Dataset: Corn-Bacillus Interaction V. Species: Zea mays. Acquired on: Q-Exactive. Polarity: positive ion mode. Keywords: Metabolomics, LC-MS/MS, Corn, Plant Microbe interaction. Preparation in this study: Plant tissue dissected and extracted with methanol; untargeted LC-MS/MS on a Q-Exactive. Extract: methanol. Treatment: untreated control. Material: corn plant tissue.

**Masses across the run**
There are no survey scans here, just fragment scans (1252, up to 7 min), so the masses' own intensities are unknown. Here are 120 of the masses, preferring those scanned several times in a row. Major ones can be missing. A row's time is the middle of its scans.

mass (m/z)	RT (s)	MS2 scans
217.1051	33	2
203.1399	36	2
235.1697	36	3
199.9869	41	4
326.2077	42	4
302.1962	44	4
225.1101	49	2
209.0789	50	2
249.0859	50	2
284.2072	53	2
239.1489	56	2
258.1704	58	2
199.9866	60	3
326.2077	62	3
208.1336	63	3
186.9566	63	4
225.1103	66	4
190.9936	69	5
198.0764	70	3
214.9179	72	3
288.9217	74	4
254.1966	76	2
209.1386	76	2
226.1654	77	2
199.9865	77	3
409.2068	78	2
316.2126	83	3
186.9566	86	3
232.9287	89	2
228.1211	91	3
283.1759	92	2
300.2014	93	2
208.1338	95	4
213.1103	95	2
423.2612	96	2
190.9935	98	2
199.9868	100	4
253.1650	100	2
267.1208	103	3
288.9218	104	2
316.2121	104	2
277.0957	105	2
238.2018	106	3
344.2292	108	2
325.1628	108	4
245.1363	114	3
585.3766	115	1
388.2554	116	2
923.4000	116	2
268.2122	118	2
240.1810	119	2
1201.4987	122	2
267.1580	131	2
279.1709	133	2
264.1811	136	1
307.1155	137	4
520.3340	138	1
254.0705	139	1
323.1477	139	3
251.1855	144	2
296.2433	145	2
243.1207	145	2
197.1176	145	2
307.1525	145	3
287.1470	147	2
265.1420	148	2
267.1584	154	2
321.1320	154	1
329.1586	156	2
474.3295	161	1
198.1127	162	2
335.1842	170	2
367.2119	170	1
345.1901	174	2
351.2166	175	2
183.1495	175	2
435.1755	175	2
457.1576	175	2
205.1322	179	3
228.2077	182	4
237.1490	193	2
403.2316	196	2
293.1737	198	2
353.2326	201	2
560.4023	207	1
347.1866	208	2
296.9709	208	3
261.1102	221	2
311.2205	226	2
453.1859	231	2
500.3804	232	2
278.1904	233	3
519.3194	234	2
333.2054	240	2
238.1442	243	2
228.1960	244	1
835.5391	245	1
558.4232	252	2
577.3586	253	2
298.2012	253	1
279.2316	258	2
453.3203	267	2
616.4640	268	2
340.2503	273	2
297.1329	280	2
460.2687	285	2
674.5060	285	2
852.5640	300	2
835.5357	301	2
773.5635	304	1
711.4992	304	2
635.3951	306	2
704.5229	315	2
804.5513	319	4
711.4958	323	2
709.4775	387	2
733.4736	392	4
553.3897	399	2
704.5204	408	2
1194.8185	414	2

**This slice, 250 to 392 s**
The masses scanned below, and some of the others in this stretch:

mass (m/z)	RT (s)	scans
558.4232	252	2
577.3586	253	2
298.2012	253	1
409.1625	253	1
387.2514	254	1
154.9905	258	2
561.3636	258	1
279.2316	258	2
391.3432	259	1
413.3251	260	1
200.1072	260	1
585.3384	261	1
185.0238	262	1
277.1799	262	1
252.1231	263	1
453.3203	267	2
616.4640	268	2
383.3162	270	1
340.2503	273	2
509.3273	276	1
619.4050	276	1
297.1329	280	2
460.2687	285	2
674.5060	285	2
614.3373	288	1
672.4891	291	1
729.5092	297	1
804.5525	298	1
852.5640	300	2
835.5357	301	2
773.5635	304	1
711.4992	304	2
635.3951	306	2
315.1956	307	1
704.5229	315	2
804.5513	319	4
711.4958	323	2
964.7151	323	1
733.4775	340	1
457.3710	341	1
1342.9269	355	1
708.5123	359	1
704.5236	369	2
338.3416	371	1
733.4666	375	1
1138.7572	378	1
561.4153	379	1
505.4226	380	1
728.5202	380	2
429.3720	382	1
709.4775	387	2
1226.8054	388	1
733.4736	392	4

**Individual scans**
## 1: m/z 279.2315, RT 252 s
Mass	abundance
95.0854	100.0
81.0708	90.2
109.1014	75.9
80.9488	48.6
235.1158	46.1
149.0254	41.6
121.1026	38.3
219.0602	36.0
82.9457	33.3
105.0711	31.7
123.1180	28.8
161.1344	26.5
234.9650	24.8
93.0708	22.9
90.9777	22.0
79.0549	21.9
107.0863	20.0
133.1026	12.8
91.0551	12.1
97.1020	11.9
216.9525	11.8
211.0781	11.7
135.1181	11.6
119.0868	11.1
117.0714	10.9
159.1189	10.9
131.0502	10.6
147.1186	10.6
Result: The ion is C18H31O2+. This scan alone may not settle the call.

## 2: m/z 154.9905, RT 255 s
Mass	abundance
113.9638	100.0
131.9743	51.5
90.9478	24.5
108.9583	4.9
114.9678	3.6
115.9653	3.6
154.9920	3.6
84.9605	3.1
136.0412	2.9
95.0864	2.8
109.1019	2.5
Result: Reads as inorganic or metal-containing ion. Confidence 0.80.

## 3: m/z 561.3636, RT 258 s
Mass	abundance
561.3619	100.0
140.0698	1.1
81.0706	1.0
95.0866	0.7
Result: Ion C27H54NaO10+, likely [M+Na]+ of C27H54O10; structure open. Another ion of the same compound would help confirm this. Confidence 0.90.
Peak assignments:
561.3619 precursor
95.0866 C7H11+
81.0706 C6H9+

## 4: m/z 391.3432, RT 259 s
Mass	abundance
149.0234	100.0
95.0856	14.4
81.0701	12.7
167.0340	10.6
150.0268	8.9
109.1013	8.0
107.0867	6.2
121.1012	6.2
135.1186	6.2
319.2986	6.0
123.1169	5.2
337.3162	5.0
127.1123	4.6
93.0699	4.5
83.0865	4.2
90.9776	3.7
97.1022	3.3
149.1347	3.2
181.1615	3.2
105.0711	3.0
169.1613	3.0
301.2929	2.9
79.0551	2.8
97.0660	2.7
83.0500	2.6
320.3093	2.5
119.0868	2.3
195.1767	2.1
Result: By mass alone: 123.1169 C9H15+, 121.1012 C9H13+, 109.1013 C8H13+, 95.0856 C7H11+, 81.0701 C6H9+.

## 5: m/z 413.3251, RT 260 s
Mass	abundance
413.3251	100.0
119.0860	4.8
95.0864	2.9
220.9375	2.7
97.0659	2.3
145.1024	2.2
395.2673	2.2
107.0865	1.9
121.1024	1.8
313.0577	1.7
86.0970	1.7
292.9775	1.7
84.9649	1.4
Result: Tentative composition C27H42NO2+. The selected precursor is its M+1 isotope peak.

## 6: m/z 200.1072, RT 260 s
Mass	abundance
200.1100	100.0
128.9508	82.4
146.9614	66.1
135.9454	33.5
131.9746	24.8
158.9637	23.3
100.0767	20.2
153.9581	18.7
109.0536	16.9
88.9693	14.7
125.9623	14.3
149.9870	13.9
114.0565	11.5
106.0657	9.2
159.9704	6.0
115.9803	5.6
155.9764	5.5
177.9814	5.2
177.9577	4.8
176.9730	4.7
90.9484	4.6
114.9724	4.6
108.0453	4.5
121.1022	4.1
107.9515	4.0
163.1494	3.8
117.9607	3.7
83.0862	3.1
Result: By mass alone: 108.0453 C6H6NO+, 106.0657 C7H8N+.

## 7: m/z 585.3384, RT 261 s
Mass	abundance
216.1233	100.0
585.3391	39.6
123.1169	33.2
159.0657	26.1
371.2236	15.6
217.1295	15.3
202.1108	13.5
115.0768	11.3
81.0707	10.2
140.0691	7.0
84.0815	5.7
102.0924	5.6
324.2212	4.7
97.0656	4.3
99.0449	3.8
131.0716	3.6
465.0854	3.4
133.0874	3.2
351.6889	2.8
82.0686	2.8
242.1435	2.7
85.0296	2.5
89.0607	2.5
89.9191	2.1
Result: Tentative composition C29H49N2O10+. Confidence 0.58.
Peak assignments:
585.3391 precursor
216.1233 C10H18NO4+
202.1108 C12H14N2O+•
159.0657 C7H11O4+
123.1169 C9H15+
102.0924 C5H12NO+
97.0656 C6H9O+
84.0815 C5H10N+
81.0707 C6H9+

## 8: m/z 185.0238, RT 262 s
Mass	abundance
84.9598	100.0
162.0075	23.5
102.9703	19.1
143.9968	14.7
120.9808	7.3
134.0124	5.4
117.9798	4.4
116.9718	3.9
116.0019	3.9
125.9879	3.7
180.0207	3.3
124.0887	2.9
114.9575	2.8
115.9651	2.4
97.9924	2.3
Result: Likely calcium adduct ion: CaC5H9N2O3+. Confidence 0.93.

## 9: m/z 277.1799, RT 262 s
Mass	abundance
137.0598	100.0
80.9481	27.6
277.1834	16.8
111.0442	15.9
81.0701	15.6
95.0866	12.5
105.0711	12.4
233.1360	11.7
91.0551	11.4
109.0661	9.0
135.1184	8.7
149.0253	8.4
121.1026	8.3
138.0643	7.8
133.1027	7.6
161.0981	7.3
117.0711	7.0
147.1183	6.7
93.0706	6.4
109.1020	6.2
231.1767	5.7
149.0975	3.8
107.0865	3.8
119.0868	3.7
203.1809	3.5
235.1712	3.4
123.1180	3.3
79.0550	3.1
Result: The ion is C17H25O3+. This scan alone may not settle the call. Confidence 0.95.
Peak assignments:
137.0598 C8H9O2+
111.0442 C6H7O2+
109.1020 C8H13+
95.0866 C7H11+
93.0706 C7H9+
91.0551 C7H7+
81.0701 C6H9+
Structure candidates for C17H24O3 [M+H]+, most likely first:
11% Onchidal, C=C1CCCC(C)(C)C1CC=C(C=O)C=COC(C)=O
5% (3-formyl-7,11-dimethyldodeca-1,3,6,10-tetraenyl) acetate, CC(=O)OC=CC(C=O)=CCC=C(C)CCC=C(C)C
4% CC(=O)OC=CC(C=O)=CCC1C(C)=CCCC1(C)C
80% other

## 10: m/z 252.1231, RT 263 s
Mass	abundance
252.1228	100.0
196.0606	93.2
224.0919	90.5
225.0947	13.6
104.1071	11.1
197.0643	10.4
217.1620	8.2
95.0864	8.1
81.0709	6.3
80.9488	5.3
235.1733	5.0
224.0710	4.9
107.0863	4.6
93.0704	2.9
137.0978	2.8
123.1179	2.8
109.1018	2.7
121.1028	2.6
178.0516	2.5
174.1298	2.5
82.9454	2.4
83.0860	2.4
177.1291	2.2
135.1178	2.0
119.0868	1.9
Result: [M+H]+ of C13H17NO4, probably CCOC(=O)c1cc(C(=O)OCC)c(C)nc1C. Confidence 0.72.
Peak assignments:
252.1228 precursor
224.0919 C11H14NO4+ loss of C2H4
196.0606 C9H10NO4+ loss of C4H8
107.0863 C8H11+
104.1071 C5H14NO+
95.0864 C7H11+
Structure candidates for C13H17NO4 [M+H]+, most likely first:
72% CCOC(=O)c1cc(C(=O)OCC)c(C)nc1C
28% other

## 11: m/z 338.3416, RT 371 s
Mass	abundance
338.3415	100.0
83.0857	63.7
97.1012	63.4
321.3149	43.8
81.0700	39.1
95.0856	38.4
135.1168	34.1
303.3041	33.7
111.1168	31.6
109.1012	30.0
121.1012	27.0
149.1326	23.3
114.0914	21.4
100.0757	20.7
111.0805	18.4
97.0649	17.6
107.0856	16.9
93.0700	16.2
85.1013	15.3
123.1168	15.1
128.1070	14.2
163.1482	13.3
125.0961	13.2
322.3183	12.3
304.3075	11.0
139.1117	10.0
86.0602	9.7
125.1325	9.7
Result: Ion C22H44NO+, likely [M+H]+ of C22H43NO; structure open. Confidence 0.98. Likely class: Fatty Acyls.
Peak assignments:
338.3415 precursor
321.3149 C22H41O+ loss of NH3
303.3041 C22H39+ loss of H2O + NH3
163.1482 C12H19+
149.1326 C11H17+
139.1117 C9H15O+
135.1168 C10H15+
128.1070 C7H14NO+
125.1325 C9H17+
125.0961 C8H13O+
123.1168 C9H15+
121.1012 C9H13+
114.0914 C6H12NO+
111.1168 C8H15+
111.0805 C7H11O+
109.1012 C8H13+
107.0856 C8H11+
100.0757 C5H10NO+
97.1012 C7H13+
97.0649 C6H9O+
95.0856 C7H11+
93.0700 C7H9+
86.0602 C4H8NO+
85.1013 C6H13+
83.0857 C6H11+
81.0700 C6H9+

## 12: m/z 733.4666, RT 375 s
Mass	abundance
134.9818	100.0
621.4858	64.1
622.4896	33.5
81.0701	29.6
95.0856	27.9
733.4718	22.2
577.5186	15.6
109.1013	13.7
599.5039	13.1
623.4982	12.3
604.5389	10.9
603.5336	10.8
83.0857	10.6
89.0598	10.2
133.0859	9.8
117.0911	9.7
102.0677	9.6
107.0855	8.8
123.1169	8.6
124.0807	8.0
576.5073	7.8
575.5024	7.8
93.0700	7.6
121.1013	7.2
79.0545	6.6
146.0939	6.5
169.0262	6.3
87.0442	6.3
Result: By mass alone: 123.1169 C9H15+, 121.1013 C9H13+, 109.1013 C8H13+, 107.0855 C8H11+, 95.0856 C7H11+, 93.0700 C7H9+, 89.0598 C4H9O2+, 87.0442 C4H7O2+, 83.0857 C6H11+, 81.0701 C6H9+, 79.0545 C6H7+.

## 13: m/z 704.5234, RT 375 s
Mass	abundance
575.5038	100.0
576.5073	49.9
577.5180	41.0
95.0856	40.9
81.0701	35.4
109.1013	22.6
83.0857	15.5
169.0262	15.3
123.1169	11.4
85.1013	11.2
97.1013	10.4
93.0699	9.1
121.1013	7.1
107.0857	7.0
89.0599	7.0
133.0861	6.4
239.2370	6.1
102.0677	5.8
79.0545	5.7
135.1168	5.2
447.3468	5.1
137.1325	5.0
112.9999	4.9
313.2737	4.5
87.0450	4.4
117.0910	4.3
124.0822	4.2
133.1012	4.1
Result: Ion C38H75NO8P+, likely [M+NH4]+ of C38H71O8P; structure open. Confidence 0.96. Likely class: Glycerophospholipids.
Peak assignments:
577.5180 C37H69O4+
575.5038 C37H67O4+
313.2737 C19H37O3+
239.2370 C16H31O+
169.0262 C4H10O5P+
137.1325 C10H17+
135.1168 C10H15+
133.1012 C10H13+
123.1169 C9H15+
121.1013 C9H13+
117.0910 C6H13O2+
112.9999 CH6O4P+
109.1013 C8H13+
107.0857 C8H11+
97.1013 C7H13+
95.0856 C7H11+
93.0699 C7H9+
87.0450 C4H7O2+
85.1013 C6H13+
83.0857 C6H11+
81.0701 C6H9+
79.0545 C6H7+

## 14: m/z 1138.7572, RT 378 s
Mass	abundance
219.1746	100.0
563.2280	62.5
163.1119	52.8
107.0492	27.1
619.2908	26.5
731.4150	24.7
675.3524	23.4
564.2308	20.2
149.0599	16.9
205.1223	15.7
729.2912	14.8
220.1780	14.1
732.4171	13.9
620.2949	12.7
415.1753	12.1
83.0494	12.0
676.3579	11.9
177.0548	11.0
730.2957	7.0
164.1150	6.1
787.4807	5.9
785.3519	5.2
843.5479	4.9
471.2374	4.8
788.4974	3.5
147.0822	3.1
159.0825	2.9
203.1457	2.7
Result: Tentative composition C69H104NO12+. Confidence 0.55.
Peak assignments:
787.4807 C48H67O9+
785.3519 C45H53O12+
731.4150 C44H59O9+
729.2912 C41H45O12+
676.3579 C40H52O9+•
675.3524 C40H51O9+
471.2374 C27H35O7+
415.1753 C23H27O7+
219.1746 C15H23O+
205.1223 C13H17O2+
177.0548 C10H9O3+
163.1119 C11H15O+
149.0599 C9H9O2+
107.0492 C7H7O+
83.0494 C5H7O+
Structure candidates for C69H100O12 [M+NH4]+, most likely first:
11% CC(C)(C)c1cc(CCC(=O)OC(OC(=O)CCc2cc(C(C)(C)C)c(O)c(C(C)(C)C)c2)(OC(=O)CCc2cc(C(C)(C)C)c(O)c(C(C)(C)C)c2)OC(=O)CCc2cc(C(C)(C)C)c(O)c(C(C)(C)C)c2)cc(C(C)(C)C)c1O
9% CC(C)(C)c1cc(CCC(=O)OCC(COC(=O)CCc2cc(C(C)(C)C)c(O)c(C(C)(C)C)c2)(COC(=O)CCc2cc(C(C)(C)C)c(O)c(C(C)(C)C)c2)COC(=O)CCc2cc(C(C)(C)C)c(O)c(C(C)(C)C)c2)ccc1O
80% other

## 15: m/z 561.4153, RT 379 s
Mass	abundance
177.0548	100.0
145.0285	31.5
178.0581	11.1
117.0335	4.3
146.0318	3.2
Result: Tentative composition C34H57O6+. Confidence 0.87. Likely class: Cinnamic acids and derivatives.
Peak assignments:
177.0548 C10H9O3+
145.0285 C9H5O2+
117.0335 C8H5O+

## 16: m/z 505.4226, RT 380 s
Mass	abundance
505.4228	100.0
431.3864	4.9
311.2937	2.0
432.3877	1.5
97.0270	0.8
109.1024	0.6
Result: Ion C30H58NaO4+, likely [M+Na]+ of C30H58O4; structure open. Another ion of the same compound would help confirm this. Confidence 0.90.
Peak assignments:
505.4228 precursor
311.2937 C20H39O2+
97.0270 C3H6NaO2+

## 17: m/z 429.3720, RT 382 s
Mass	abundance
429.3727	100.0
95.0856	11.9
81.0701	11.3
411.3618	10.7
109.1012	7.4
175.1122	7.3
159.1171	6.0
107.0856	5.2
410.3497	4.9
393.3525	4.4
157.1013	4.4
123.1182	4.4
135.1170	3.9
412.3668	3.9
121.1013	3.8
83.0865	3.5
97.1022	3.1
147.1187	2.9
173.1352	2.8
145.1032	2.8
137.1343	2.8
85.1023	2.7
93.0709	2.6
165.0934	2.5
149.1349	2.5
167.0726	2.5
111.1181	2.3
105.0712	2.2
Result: Ion C29H49O2+, likely [M+H]+ of C29H48O2; structure open. Confidence 0.86. Likely class: Steroids and steroid derivatives.
Peak assignments:
429.3727 precursor
411.3618 C29H47O+ loss of H2O
393.3525 C29H45+ loss of 2 H2O
175.1122 C12H15O+
159.1171 C12H15+
157.1013 C12H13+
135.1170 C10H15+
121.1013 C9H13+
109.1012 C8H13+
107.0856 C8H11+
95.0856 C7H11+
83.0865 C6H11+
81.0701 C6H9+
Structure candidates for C29H48O2 [M+H]+, most likely first:
24% CCC(CCC(C)C1CCC2C3C(=O)C=C4CC(O)CCC4(C)C3CCC12C)C(C)C
10% 6alpha-hydroxystigmast-4-en-3-one, CCC(CCC(C)C1CCC2C3CC(O)C4=CC(=O)CCC4(C)C3CCC12C)C(C)C
5% CCC(CCC(C)C1CCC2C3C(C=O)=C4CC(O)CCC4(C)C3CCC12C)C(C)C
61% other

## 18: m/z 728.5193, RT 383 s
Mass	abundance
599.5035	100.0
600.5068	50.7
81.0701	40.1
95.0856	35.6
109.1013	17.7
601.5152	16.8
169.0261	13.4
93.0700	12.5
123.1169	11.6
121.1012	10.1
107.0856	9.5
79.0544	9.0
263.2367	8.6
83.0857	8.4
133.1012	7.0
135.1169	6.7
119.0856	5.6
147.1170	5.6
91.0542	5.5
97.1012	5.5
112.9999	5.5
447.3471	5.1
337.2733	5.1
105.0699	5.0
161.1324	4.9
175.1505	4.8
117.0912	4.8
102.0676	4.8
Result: Tentative composition C40H75NO8P+. Confidence 0.79.
Peak assignments:
599.5035 C39H67O4+
447.3471 C28H47O4+
337.2733 C21H37O3+
263.2367 C18H31O+
169.0261 C4H10O5P+
161.1324 C12H17+
147.1170 C11H15+
135.1169 C10H15+
133.1012 C10H13+
123.1169 C9H15+
121.1012 C9H13+
119.0856 C9H11+
117.0912 C6H13O2+
112.9999 CH6O4P+
109.1013 C8H13+
107.0856 C8H11+
105.0699 C8H9+
97.1012 C7H13+
95.0856 C7H11+
93.0700 C7H9+
91.0542 C7H7+
83.0857 C6H11+
81.0701 C6H9+
79.0544 C6H7+

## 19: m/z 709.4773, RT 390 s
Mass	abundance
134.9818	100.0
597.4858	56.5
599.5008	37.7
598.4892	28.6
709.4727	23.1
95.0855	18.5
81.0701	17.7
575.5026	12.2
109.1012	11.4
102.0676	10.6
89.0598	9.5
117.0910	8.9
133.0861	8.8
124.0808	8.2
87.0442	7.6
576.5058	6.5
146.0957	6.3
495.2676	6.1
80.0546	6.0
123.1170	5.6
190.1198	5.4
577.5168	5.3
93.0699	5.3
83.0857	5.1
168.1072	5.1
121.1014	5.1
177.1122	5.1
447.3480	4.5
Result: Ion C38H71NaO8P+, likely [M+Na]+ of C38H71O8P; structure open. Confidence 0.98. Likely class: Glycerophospholipids.
Peak assignments:
709.4727 precursor
599.5008 C37H68NaO4+
447.3480 C28H47O4+
134.9818 CH5NaO4P+
123.1170 C9H15+
121.1014 C9H13+
117.0910 C6H13O2+
109.1012 C8H13+
95.0855 C7H11+
93.0699 C7H9+
87.0442 C4H7O2+
83.0857 C6H11+
81.0701 C6H9+
Structure candidates for C38H71O8P [M+Na]+, most likely first:
21% CCCCCC=CCC=CCCCCCCCC(=O)OC(COC(=O)CCCCCCCCCCCCCCC)COP(=O)(O)OC
4% CCCC=CCC=CCCCCCCCC(=O)OC(COC(=O)CCCCCCCCCCCCCCCCC)COP(=O)(O)OC
3% CCCCCC=CCC=CCCCCCCCCCC(=O)OC(COC(=O)CCCCCCCCCCCCC)COP(=O)(O)OC
3% CCCCCCC=CCC=CCCCCCCCC(=O)OC(COC(=O)CCCCCCCCCCCCCC)COP(=O)(O)OC
69% other

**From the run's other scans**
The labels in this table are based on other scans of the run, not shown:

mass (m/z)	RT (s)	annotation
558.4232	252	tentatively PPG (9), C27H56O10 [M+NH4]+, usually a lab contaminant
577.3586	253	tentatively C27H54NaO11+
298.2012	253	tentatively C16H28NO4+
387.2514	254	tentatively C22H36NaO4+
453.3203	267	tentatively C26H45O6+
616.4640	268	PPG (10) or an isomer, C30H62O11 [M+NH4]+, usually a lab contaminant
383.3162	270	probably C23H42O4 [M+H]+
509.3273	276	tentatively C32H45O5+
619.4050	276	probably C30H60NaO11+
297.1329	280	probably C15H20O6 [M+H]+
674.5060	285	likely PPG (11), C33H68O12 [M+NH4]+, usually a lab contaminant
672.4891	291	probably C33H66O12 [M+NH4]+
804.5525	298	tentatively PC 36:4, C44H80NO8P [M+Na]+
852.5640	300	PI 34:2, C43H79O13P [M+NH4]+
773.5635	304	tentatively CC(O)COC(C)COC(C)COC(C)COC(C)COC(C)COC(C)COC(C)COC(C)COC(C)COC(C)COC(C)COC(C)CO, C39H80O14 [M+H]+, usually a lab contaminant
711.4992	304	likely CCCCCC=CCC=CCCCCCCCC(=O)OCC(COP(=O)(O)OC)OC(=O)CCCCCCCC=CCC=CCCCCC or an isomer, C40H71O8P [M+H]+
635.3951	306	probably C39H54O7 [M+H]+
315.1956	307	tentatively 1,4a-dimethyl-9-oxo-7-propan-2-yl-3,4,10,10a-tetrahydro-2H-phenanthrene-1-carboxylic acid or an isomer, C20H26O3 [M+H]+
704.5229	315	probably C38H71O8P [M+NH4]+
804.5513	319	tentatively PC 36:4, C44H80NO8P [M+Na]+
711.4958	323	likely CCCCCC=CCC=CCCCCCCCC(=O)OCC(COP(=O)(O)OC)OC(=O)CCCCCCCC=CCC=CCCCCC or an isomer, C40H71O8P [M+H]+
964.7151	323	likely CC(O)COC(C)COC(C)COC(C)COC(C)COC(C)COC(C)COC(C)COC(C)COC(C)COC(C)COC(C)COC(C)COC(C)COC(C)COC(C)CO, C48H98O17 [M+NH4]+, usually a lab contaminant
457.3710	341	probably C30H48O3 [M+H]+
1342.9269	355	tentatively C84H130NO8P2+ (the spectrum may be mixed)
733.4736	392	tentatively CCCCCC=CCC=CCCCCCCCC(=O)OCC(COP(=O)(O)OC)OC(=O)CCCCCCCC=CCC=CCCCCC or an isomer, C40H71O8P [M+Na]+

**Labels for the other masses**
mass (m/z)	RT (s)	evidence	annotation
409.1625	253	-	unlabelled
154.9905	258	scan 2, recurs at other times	probably an inorganic or metal-containing ion (perhaps background, or a peak's tail)
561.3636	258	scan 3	probably C27H54O10 [M+Na]+
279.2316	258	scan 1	probably C18H31O2+
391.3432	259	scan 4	unlabelled
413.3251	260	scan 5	perhaps an isotope peak of C27H42NO2+
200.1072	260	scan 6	unlabelled
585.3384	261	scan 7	tentatively C29H49N2O10+
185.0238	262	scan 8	probably a calcium adduct ion
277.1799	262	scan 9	probably C17H25O3+
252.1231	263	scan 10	likely CCOC(=O)c1cc(C(=O)OCC)c(C)nc1C, C13H17NO4 [M+H]+
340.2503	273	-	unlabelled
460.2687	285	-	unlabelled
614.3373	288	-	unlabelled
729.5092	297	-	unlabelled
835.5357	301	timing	probably [M+H]+ of the molecule that gives 852.5640 (PI 34:2)
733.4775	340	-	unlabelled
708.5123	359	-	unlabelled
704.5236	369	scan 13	probably C38H71O8P [M+NH4]+
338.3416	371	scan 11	probably C22H43NO [M+H]+
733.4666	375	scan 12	unlabelled
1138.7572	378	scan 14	tentatively C69H104NO12+
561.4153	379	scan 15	tentatively C34H57O6+
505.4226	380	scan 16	probably C30H58O4 [M+Na]+
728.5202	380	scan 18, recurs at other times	tentatively C40H75NO8P+ (perhaps background, or a peak's tail)
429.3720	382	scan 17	probably C29H48O2 [M+H]+
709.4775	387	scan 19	probably C38H71O8P [M+Na]+
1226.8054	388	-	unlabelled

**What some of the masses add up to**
- At 300 s, 2 masses probably come from one molecule, PI 34:2 (C43H79O13P): 852.5640 [M+NH4]+ and 835.5357 [M+H]+.